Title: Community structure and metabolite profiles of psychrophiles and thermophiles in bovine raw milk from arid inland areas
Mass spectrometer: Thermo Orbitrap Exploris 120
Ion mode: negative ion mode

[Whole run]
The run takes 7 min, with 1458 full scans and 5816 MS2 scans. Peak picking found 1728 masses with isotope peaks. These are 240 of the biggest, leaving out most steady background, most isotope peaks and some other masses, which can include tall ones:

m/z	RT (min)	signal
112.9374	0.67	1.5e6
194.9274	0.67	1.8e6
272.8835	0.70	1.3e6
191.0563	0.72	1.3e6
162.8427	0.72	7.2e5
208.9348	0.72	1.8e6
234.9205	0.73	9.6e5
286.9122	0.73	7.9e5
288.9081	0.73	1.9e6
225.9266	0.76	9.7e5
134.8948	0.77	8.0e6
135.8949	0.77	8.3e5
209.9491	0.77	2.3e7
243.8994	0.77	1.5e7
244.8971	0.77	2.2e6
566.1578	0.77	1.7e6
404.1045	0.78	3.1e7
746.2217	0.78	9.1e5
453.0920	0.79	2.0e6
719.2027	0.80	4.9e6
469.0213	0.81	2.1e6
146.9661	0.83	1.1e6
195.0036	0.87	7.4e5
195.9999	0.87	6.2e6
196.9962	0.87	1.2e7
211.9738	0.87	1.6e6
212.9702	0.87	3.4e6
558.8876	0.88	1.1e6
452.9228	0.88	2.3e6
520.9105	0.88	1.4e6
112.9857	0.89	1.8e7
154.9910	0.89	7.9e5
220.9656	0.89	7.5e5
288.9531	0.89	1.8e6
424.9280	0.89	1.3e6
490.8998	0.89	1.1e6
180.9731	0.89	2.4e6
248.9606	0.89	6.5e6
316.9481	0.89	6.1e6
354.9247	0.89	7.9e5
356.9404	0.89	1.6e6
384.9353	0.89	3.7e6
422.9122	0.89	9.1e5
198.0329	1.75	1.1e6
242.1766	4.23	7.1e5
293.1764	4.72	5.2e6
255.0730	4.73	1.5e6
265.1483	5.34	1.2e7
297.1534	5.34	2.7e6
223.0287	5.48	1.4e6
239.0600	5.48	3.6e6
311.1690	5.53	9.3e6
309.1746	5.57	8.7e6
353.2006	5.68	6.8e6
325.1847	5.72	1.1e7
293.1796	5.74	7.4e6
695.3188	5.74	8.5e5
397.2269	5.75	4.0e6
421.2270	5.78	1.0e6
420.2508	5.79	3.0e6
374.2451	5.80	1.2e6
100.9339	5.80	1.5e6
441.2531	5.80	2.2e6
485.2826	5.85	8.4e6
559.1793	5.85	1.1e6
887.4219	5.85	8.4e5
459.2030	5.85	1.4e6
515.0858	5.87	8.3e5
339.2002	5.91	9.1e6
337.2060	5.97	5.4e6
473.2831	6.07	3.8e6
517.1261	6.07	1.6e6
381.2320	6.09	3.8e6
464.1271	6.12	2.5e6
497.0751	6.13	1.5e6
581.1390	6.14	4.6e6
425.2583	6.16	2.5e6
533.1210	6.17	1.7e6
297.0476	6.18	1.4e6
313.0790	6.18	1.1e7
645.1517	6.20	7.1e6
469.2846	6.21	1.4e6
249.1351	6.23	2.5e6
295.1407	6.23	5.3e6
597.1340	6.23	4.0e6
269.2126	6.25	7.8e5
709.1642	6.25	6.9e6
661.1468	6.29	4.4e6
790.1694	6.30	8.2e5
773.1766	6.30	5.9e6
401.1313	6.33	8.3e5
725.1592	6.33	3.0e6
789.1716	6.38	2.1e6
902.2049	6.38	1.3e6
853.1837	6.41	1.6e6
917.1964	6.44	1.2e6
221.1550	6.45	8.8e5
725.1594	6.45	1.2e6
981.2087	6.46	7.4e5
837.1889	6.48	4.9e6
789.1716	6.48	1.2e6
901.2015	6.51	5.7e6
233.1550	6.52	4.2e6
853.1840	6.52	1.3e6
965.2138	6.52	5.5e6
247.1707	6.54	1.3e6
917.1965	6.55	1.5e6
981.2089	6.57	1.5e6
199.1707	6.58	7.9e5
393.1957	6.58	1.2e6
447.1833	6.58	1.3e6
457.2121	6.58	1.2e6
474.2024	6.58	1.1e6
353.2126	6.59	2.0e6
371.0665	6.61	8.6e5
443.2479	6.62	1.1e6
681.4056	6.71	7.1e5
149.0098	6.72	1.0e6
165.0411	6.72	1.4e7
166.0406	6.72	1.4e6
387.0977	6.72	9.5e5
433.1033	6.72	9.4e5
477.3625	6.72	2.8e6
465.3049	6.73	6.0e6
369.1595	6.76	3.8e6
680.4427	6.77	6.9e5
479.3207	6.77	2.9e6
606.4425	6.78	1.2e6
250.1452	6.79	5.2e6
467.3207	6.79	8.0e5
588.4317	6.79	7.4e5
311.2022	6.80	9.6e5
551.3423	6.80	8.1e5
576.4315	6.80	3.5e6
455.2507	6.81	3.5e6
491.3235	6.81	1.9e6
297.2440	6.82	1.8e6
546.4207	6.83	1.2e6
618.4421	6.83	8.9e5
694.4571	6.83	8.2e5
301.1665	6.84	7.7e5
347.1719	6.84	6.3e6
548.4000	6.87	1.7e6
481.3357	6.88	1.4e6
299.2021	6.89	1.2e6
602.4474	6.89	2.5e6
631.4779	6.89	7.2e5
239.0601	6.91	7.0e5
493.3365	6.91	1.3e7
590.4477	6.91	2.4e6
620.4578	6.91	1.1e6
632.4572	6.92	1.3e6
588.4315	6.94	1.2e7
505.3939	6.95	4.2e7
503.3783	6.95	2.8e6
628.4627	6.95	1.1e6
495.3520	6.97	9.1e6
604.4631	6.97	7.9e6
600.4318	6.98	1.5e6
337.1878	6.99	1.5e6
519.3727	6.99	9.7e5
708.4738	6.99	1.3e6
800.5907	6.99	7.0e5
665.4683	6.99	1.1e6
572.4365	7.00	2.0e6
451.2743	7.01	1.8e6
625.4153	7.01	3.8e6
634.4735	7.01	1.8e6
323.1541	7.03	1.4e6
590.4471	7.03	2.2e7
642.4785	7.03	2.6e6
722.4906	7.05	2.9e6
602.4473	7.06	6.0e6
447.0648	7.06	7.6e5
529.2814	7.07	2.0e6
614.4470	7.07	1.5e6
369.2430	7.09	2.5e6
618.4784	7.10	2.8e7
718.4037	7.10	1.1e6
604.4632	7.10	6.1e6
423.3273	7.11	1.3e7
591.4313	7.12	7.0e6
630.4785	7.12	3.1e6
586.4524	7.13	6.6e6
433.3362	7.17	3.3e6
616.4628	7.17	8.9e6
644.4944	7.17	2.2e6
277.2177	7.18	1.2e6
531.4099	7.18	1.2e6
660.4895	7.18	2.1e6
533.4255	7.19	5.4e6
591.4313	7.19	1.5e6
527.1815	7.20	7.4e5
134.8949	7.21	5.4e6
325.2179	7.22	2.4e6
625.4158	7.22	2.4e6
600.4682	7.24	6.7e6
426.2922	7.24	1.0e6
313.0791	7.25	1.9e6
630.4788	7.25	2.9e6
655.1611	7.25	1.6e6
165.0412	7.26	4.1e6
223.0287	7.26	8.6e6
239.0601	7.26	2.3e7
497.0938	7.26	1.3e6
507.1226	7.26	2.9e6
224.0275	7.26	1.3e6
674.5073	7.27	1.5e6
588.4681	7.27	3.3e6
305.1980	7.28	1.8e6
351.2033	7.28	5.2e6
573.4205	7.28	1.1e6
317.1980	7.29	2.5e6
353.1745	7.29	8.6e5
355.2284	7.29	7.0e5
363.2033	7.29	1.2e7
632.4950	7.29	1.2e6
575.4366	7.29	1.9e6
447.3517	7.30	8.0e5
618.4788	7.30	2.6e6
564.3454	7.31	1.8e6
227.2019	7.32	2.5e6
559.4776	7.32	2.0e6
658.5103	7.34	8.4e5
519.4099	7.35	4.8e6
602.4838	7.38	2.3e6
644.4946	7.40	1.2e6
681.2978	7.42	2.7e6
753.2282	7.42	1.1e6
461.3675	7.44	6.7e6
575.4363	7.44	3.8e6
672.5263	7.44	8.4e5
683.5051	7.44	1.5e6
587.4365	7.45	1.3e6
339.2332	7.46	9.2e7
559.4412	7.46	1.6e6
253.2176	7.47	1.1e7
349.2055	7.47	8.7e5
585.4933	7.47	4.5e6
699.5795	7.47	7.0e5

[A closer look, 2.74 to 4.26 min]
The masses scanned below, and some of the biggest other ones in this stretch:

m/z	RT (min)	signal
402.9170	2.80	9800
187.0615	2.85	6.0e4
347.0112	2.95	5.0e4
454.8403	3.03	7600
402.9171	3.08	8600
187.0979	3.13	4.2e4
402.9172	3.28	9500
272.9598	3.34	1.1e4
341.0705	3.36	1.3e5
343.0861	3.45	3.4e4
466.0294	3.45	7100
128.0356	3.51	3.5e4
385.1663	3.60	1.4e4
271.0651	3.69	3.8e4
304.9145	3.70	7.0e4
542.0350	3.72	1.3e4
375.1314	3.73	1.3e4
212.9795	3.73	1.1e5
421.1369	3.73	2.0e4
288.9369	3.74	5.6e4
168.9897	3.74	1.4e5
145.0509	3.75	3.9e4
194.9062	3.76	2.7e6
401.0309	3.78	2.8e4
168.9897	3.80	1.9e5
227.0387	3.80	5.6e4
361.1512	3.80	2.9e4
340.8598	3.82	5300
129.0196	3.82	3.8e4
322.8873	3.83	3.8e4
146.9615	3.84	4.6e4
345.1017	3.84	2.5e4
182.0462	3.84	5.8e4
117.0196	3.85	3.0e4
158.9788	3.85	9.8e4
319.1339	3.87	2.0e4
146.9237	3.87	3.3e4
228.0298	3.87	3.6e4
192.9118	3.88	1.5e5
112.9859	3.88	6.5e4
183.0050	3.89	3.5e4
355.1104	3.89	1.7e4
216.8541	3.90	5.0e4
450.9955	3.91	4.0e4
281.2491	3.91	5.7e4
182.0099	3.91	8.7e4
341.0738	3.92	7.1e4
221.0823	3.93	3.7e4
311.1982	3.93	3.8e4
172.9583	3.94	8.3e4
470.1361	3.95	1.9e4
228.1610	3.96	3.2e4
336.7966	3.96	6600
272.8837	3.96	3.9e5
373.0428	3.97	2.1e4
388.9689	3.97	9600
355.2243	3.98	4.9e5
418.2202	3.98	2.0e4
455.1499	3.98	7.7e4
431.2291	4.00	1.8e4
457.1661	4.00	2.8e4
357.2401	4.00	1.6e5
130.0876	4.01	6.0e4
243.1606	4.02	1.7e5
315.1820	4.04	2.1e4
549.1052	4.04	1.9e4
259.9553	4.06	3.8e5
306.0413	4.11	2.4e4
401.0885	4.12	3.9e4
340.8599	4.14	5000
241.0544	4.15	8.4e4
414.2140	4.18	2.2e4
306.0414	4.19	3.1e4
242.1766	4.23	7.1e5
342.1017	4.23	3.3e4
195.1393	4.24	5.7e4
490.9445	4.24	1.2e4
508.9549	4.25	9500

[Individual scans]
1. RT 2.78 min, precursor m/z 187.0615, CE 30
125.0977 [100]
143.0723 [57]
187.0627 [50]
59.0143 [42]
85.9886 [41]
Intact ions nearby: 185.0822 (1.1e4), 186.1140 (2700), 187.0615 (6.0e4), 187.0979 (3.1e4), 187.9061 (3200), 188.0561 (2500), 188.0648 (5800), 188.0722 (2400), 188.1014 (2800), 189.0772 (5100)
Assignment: Ion C8H11O5-, likely [M-H]- of C8H12O5; structure open.

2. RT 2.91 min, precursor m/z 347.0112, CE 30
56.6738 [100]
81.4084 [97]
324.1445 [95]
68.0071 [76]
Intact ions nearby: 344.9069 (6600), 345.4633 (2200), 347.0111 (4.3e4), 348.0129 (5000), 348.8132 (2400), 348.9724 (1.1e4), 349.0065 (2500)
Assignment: Ion formula probably C15H8ClF4O3-. A better scan would help confirm this. Some main peaks are unassigned, so the spectrum may be mixed.

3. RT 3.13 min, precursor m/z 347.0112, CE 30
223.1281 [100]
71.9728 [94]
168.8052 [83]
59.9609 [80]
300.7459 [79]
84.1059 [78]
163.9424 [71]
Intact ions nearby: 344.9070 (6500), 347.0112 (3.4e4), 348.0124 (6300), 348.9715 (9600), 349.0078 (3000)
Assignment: Reads as inorganic or metal-containing ion. Estimated probability 0.65.

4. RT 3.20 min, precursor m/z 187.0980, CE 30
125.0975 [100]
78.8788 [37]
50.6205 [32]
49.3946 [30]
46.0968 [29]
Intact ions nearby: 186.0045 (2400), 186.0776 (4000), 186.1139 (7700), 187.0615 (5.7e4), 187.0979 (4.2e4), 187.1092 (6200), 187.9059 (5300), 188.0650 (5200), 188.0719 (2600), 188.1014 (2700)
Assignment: Ion formula C9H15O4-; adduct and structure open. A better scan would help confirm this. The spectrum may be mixed.

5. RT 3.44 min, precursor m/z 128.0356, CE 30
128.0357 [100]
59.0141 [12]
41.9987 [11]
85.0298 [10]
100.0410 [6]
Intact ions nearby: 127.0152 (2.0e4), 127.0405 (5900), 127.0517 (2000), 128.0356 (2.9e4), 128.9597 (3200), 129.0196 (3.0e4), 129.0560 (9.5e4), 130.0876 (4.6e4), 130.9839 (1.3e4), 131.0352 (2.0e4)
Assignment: Ion formula C5H6NO3-; adduct and structure open. Estimated probability 1.00.
Annotated peaks: 41.9987: CNO- loss of C4H6O2; 59.0141: C2H3O2- loss of C3H3NO; 85.0298: C4H5O2- loss of HNCO; 100.0410: C4H6NO2- loss of CO; 128.0357: precursor

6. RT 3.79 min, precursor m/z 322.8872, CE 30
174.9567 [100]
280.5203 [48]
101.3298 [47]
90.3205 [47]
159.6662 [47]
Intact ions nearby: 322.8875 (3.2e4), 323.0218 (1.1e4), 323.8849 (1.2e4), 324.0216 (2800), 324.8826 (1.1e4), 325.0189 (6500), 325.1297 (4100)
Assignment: Reads as inorganic or metal-containing ion. A better scan would help confirm this. Estimated probability 0.78.

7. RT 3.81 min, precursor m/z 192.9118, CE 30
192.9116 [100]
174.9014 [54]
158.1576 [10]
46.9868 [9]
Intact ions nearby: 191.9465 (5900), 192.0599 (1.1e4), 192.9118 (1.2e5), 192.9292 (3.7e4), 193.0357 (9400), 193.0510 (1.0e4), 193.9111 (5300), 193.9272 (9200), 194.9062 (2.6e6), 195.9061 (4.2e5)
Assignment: Reads as inorganic or metal-containing ion. A better scan would help confirm this. Estimated probability 0.78.

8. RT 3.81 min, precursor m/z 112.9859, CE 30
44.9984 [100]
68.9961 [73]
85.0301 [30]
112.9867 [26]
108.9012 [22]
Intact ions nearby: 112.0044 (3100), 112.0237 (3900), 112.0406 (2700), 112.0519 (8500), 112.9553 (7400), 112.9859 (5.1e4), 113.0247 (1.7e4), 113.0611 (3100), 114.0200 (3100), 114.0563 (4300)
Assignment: Ion formula C2F3O2-; adduct and structure open. Some main peaks are unassigned, so the spectrum may be mixed.

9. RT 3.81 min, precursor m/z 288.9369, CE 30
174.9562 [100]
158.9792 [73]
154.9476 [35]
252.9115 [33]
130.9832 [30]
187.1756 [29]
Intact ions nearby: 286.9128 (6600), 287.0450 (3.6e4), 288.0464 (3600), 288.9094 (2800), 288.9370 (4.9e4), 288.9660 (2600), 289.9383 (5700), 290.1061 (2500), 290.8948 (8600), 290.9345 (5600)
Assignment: Reads as inorganic or metal-containing ion. Estimated probability 0.80.

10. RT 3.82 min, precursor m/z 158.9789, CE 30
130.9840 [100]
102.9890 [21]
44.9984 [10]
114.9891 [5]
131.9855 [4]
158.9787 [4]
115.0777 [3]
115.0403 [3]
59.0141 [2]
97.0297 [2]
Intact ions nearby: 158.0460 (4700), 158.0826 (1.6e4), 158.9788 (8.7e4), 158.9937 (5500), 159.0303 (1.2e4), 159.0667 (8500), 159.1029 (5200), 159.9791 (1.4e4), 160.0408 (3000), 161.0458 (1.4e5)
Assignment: Likely magnesium adduct ion: MgC3H3O6-. Estimated probability 0.86.

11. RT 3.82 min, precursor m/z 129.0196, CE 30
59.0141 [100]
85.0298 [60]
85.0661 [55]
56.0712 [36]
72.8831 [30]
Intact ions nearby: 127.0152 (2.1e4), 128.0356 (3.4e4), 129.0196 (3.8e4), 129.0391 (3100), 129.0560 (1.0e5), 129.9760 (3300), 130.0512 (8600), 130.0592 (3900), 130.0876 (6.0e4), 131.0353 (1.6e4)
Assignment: Ion C5H5O4-, likely [M-H]- of C5H6O4; structure open. Estimated probability 0.77. The spectrum may be mixed.
Annotated peaks: 59.0141: C2H3O2- loss of C3H2O2; 85.0298: C4H5O2- loss of CO2

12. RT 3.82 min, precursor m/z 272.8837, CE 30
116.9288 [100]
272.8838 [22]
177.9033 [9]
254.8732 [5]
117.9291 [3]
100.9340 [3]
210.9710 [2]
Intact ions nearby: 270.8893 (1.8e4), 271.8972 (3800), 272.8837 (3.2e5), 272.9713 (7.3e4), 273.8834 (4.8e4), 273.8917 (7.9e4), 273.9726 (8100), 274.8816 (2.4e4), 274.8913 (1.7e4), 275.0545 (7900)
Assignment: Reads as inorganic or metal-containing ion. Estimated probability 0.80.

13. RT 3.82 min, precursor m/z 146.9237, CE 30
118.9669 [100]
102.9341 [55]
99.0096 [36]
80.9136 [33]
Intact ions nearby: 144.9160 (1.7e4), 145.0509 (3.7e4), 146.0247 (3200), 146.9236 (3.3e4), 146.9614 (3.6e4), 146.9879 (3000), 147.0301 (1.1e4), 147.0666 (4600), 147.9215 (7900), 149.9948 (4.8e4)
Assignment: Reads as inorganic or metal-containing ion. Estimated probability 0.65. The spectrum may be mixed.

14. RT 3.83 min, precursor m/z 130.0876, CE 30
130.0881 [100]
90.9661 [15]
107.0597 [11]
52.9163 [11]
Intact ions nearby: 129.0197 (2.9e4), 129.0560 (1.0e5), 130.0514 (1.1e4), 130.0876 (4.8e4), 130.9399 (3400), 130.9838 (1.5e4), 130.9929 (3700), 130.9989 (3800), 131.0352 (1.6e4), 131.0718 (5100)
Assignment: Ion formula C6H12NO2-; adduct and structure open.

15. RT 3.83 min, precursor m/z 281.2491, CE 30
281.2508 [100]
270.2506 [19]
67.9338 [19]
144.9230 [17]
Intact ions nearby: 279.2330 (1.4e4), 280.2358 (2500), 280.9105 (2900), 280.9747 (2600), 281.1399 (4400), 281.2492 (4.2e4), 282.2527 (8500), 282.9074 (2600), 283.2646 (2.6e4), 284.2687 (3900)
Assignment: Ion formula C18H33O2-; adduct and structure open.

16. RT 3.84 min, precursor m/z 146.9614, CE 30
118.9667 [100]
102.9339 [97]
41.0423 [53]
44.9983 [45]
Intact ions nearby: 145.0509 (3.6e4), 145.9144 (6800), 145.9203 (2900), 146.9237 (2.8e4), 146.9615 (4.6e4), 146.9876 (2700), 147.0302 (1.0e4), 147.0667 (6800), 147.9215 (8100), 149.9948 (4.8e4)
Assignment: Reads as inorganic or metal-containing ion. A better scan would help confirm this. Estimated probability 0.78. The spectrum may be mixed.

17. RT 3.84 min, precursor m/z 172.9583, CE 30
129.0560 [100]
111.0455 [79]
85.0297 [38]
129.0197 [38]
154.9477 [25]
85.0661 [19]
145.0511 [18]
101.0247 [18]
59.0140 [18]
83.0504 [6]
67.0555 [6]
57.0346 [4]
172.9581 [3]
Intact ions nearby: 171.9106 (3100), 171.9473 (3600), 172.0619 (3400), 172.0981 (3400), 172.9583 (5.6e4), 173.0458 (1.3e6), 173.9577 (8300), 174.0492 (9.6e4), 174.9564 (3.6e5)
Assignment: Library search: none. Formula: undetermined. The spectrum may be mixed.

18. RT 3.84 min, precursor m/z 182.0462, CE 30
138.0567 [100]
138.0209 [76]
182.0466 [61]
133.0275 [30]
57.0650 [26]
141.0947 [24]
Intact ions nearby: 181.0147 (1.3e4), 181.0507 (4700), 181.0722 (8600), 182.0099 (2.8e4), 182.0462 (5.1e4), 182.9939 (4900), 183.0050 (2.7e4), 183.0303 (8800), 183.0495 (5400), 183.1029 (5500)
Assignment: Ion C8H8NO4-, likely [M-H]- of C8H9NO4; structure open. A better scan would help confirm this. Estimated probability 0.86.
Annotated peaks: 138.0209: C6H4NO3- loss of C2H4O; 138.0567: C7H8NO2- loss of CO2; 182.0466: precursor
Structure candidates for C8H9NO4 [M-H]-, most likely first: 0.26 Dihydroxyphenylglycine, NC(C(=O)O)c1cc(O)cc(O)c1; 0.04 5-hydroxy-2-(4-methyl-1,3-dioxetan-2-yl)-1H-pyridin-4-one, CC1OC(c2cc(=O)c(O)c[nH]2)O1; 0.70 other

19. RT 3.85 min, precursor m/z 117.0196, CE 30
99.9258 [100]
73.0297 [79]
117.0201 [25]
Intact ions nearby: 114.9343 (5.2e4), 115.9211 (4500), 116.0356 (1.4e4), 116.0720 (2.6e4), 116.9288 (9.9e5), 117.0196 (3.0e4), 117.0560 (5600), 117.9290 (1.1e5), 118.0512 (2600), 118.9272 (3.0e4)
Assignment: Likely Succinic acid, O=C(O)CCC(=O)O (C4H6O4, [M-H]-). The spectrum may be mixed.

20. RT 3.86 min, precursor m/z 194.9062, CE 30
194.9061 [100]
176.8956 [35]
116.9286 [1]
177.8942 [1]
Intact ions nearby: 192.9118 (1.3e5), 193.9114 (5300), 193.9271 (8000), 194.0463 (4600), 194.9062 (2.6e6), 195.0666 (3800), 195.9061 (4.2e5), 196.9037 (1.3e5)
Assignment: Reads as inorganic or metal-containing ion. Estimated probability 0.80.

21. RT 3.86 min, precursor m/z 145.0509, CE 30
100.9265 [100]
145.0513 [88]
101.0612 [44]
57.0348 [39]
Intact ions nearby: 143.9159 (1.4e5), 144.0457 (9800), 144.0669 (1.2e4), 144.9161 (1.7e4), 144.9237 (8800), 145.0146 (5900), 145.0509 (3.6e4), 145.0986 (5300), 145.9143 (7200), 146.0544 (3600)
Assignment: Ion formula C6H9O4-; adduct and structure open. The spectrum may be mixed.

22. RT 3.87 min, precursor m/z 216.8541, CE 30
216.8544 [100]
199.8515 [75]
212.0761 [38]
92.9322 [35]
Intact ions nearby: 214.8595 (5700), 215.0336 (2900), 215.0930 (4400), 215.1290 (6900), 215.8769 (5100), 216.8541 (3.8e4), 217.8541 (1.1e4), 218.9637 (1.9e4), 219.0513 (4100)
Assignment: Reads as inorganic or metal-containing ion. A better scan would help confirm this. Estimated probability 0.78.

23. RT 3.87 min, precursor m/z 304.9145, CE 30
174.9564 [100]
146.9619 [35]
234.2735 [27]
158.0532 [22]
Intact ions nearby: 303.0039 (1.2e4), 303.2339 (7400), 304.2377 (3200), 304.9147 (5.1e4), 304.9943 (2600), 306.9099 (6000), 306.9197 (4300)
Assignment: Reads as inorganic or metal-containing ion. Estimated probability 0.65.

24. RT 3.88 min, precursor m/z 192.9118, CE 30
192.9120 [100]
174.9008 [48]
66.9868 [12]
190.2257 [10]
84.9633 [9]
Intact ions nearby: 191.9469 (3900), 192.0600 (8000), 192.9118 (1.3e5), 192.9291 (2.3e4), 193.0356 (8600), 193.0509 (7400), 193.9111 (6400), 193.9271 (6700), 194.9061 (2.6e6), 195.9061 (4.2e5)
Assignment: Reads as inorganic or metal-containing ion. Estimated probability 0.65.

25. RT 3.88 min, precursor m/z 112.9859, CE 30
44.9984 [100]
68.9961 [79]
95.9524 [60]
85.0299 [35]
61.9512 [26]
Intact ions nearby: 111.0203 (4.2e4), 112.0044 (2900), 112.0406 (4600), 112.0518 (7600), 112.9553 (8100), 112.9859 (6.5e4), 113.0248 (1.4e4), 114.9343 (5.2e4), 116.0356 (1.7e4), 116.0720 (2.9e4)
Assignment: Ion formula C2F3O2-; adduct and structure open. Some main peaks are unassigned, so the spectrum may be mixed.

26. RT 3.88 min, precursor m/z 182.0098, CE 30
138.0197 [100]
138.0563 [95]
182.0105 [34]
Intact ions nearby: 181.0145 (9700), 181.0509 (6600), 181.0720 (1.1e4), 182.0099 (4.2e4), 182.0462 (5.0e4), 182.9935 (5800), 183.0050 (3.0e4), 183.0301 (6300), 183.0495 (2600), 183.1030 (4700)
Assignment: Ion C7H4NO5-, likely [M-H]- of C7H5NO5; structure open. Estimated probability 0.96.
Annotated peaks: 138.0197: C6H4NO3- loss of CO2; 182.0105: precursor
Structure candidates for C7H5NO5 [M-H]-, most likely first: 0.16 4-hydroxy-3-nitrobenzoic acid, O=C(O)c1ccc(O)c([N+](=O)[O-])c1; 0.07 5-Nitrosalicylic acid, O=C(O)c1cc([N+](=O)[O-])ccc1O; 0.77 other

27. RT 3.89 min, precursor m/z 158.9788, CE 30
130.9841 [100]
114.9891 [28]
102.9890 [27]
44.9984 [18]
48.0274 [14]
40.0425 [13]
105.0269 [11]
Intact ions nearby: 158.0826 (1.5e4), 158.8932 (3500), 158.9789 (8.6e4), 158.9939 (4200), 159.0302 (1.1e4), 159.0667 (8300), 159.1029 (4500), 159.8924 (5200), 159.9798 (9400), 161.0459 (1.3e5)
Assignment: Likely magnesium adduct ion: MgC3H3O6-. Estimated probability 0.86.

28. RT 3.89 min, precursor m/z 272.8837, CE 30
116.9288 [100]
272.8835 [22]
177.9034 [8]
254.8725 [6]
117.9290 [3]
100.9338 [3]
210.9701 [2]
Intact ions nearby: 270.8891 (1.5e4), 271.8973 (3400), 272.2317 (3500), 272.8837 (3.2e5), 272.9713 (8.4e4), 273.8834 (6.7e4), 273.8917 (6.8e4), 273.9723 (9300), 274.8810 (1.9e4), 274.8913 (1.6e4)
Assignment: Reads as inorganic or metal-containing ion. Estimated probability 0.80.

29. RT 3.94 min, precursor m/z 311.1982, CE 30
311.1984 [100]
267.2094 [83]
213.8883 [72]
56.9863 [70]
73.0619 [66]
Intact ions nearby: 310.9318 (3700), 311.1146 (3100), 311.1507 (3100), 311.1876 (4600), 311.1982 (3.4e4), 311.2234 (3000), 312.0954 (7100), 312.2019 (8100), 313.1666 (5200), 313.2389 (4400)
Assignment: Ion formula probably C16H27N2O4-. Some main peaks are unassigned, so the spectrum may be mixed.

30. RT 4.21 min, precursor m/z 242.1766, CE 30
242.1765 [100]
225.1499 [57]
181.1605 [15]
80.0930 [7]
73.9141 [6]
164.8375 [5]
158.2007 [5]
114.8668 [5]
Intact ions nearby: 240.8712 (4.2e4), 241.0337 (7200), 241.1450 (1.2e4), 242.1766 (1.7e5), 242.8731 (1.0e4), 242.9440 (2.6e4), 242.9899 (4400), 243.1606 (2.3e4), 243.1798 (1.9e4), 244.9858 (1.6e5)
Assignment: Ion formula C13H24NO3-; adduct and structure open. Estimated probability 0.92.
Annotated peaks: 181.1605: C12H21O- loss of CH3NO2; 225.1499: C13H21O3- loss of NH3; 242.1765: precursor
Structure candidates for C13H25NO3 [M-H]-, most likely first: 0.09 2-amino-8-oxotridecanoic acid, CCCCCC(=O)CCCCCC(N)C(=O)O; 0.03 2-amino-4-oxotridecanoic acid, CCCCCCCCCC(=O)CC(N)C(=O)O; 0.03 Val-C8:0, CCCCCCCC(=O)NC(C(=O)O)C(C)C; 0.85 other

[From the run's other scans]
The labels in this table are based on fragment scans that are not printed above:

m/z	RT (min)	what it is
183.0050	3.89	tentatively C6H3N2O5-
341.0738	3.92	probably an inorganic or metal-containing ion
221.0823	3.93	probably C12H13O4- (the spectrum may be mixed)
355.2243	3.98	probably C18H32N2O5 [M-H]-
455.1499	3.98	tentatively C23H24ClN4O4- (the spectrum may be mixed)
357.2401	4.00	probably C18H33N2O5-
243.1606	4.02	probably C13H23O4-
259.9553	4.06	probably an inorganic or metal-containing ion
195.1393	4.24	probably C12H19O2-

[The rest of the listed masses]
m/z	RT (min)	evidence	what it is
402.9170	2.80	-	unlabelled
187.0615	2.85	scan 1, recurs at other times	probably C8H12O5 [M-H]- (perhaps background, or a peak's tail)
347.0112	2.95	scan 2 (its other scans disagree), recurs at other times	tentatively C15H8ClF4O3- (the spectrum may be mixed) (perhaps background, or a peak's tail)
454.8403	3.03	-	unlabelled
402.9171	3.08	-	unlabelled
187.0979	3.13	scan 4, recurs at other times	probably C9H15O4- (the spectrum may be mixed) (perhaps background, or a peak's tail)
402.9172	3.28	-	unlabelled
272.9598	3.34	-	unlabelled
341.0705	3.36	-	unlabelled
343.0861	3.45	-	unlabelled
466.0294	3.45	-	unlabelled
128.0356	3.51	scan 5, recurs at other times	C5H6NO3- (perhaps background, or a peak's tail)
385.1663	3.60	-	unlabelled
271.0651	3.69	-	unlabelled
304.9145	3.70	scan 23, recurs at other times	probably an inorganic or metal-containing ion (perhaps background, or a peak's tail)
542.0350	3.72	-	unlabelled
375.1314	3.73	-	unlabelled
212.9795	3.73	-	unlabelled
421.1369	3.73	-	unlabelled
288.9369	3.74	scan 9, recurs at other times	probably an inorganic or metal-containing ion (perhaps background, or a peak's tail)
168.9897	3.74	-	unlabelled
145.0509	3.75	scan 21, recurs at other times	probably C6H9O4- (the spectrum may be mixed) (perhaps background, or a peak's tail)
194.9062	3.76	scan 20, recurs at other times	probably an inorganic or metal-containing ion (perhaps background, or a peak's tail)
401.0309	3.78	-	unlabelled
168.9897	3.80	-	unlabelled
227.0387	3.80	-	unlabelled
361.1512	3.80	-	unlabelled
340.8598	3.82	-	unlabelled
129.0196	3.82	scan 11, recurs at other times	probably C5H6O4 [M-H]- (the spectrum may be mixed) (perhaps background, or a peak's tail)
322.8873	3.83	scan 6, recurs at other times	probably an inorganic or metal-containing ion (perhaps background, or a peak's tail)
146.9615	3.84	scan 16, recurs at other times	probably an inorganic or metal-containing ion (perhaps background, or a peak's tail)
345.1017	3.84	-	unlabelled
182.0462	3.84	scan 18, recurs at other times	probably C8H9NO4 [M-H]- (perhaps background, or a peak's tail)
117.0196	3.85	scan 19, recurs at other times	likely Succinic acid, C4H6O4 [M-H]- (the spectrum may be mixed) (perhaps background, or a peak's tail)
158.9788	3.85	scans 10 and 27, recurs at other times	probably a magnesium adduct ion (perhaps background, or a peak's tail)
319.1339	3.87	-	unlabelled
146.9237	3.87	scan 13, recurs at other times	probably an inorganic or metal-containing ion (perhaps background, or a peak's tail)
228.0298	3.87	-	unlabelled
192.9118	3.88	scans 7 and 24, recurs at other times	probably an inorganic or metal-containing ion (perhaps background, or a peak's tail)
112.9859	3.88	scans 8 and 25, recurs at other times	probably C2F3O2- (the spectrum may be mixed) (perhaps background, or a peak's tail)
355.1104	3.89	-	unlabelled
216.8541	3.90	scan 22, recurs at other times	probably an inorganic or metal-containing ion (perhaps background, or a peak's tail)
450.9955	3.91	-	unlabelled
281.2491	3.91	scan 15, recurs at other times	probably C18H33O2- (perhaps background, or a peak's tail)
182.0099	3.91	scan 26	probably C7H5NO5 [M-H]-
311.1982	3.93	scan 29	tentatively C16H27N2O4- (the spectrum may be mixed)
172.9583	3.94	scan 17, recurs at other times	unlabelled (perhaps background, or a peak's tail)
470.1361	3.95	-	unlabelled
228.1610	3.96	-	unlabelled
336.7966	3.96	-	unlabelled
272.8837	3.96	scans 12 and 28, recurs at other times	probably an inorganic or metal-containing ion (perhaps background, or a peak's tail)
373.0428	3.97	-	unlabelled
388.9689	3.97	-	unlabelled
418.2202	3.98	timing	probably [M+NO3]- of the molecule that gives 355.2243 (C18H32N2O5)
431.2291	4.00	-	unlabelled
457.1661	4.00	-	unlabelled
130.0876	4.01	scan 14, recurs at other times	probably C6H12NO2- (perhaps background, or a peak's tail)
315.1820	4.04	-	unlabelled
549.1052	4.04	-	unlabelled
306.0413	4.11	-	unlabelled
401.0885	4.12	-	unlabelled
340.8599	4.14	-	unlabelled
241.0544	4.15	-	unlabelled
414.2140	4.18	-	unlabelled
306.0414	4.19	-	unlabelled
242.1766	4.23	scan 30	C13H24NO3-
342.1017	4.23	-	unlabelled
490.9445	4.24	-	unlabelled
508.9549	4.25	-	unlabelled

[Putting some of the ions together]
- At 3.98 min, 2 masses probably come from one molecule, C18H32N2O5: 355.2243 [M-H]- and 418.2202 [M+NO3]-.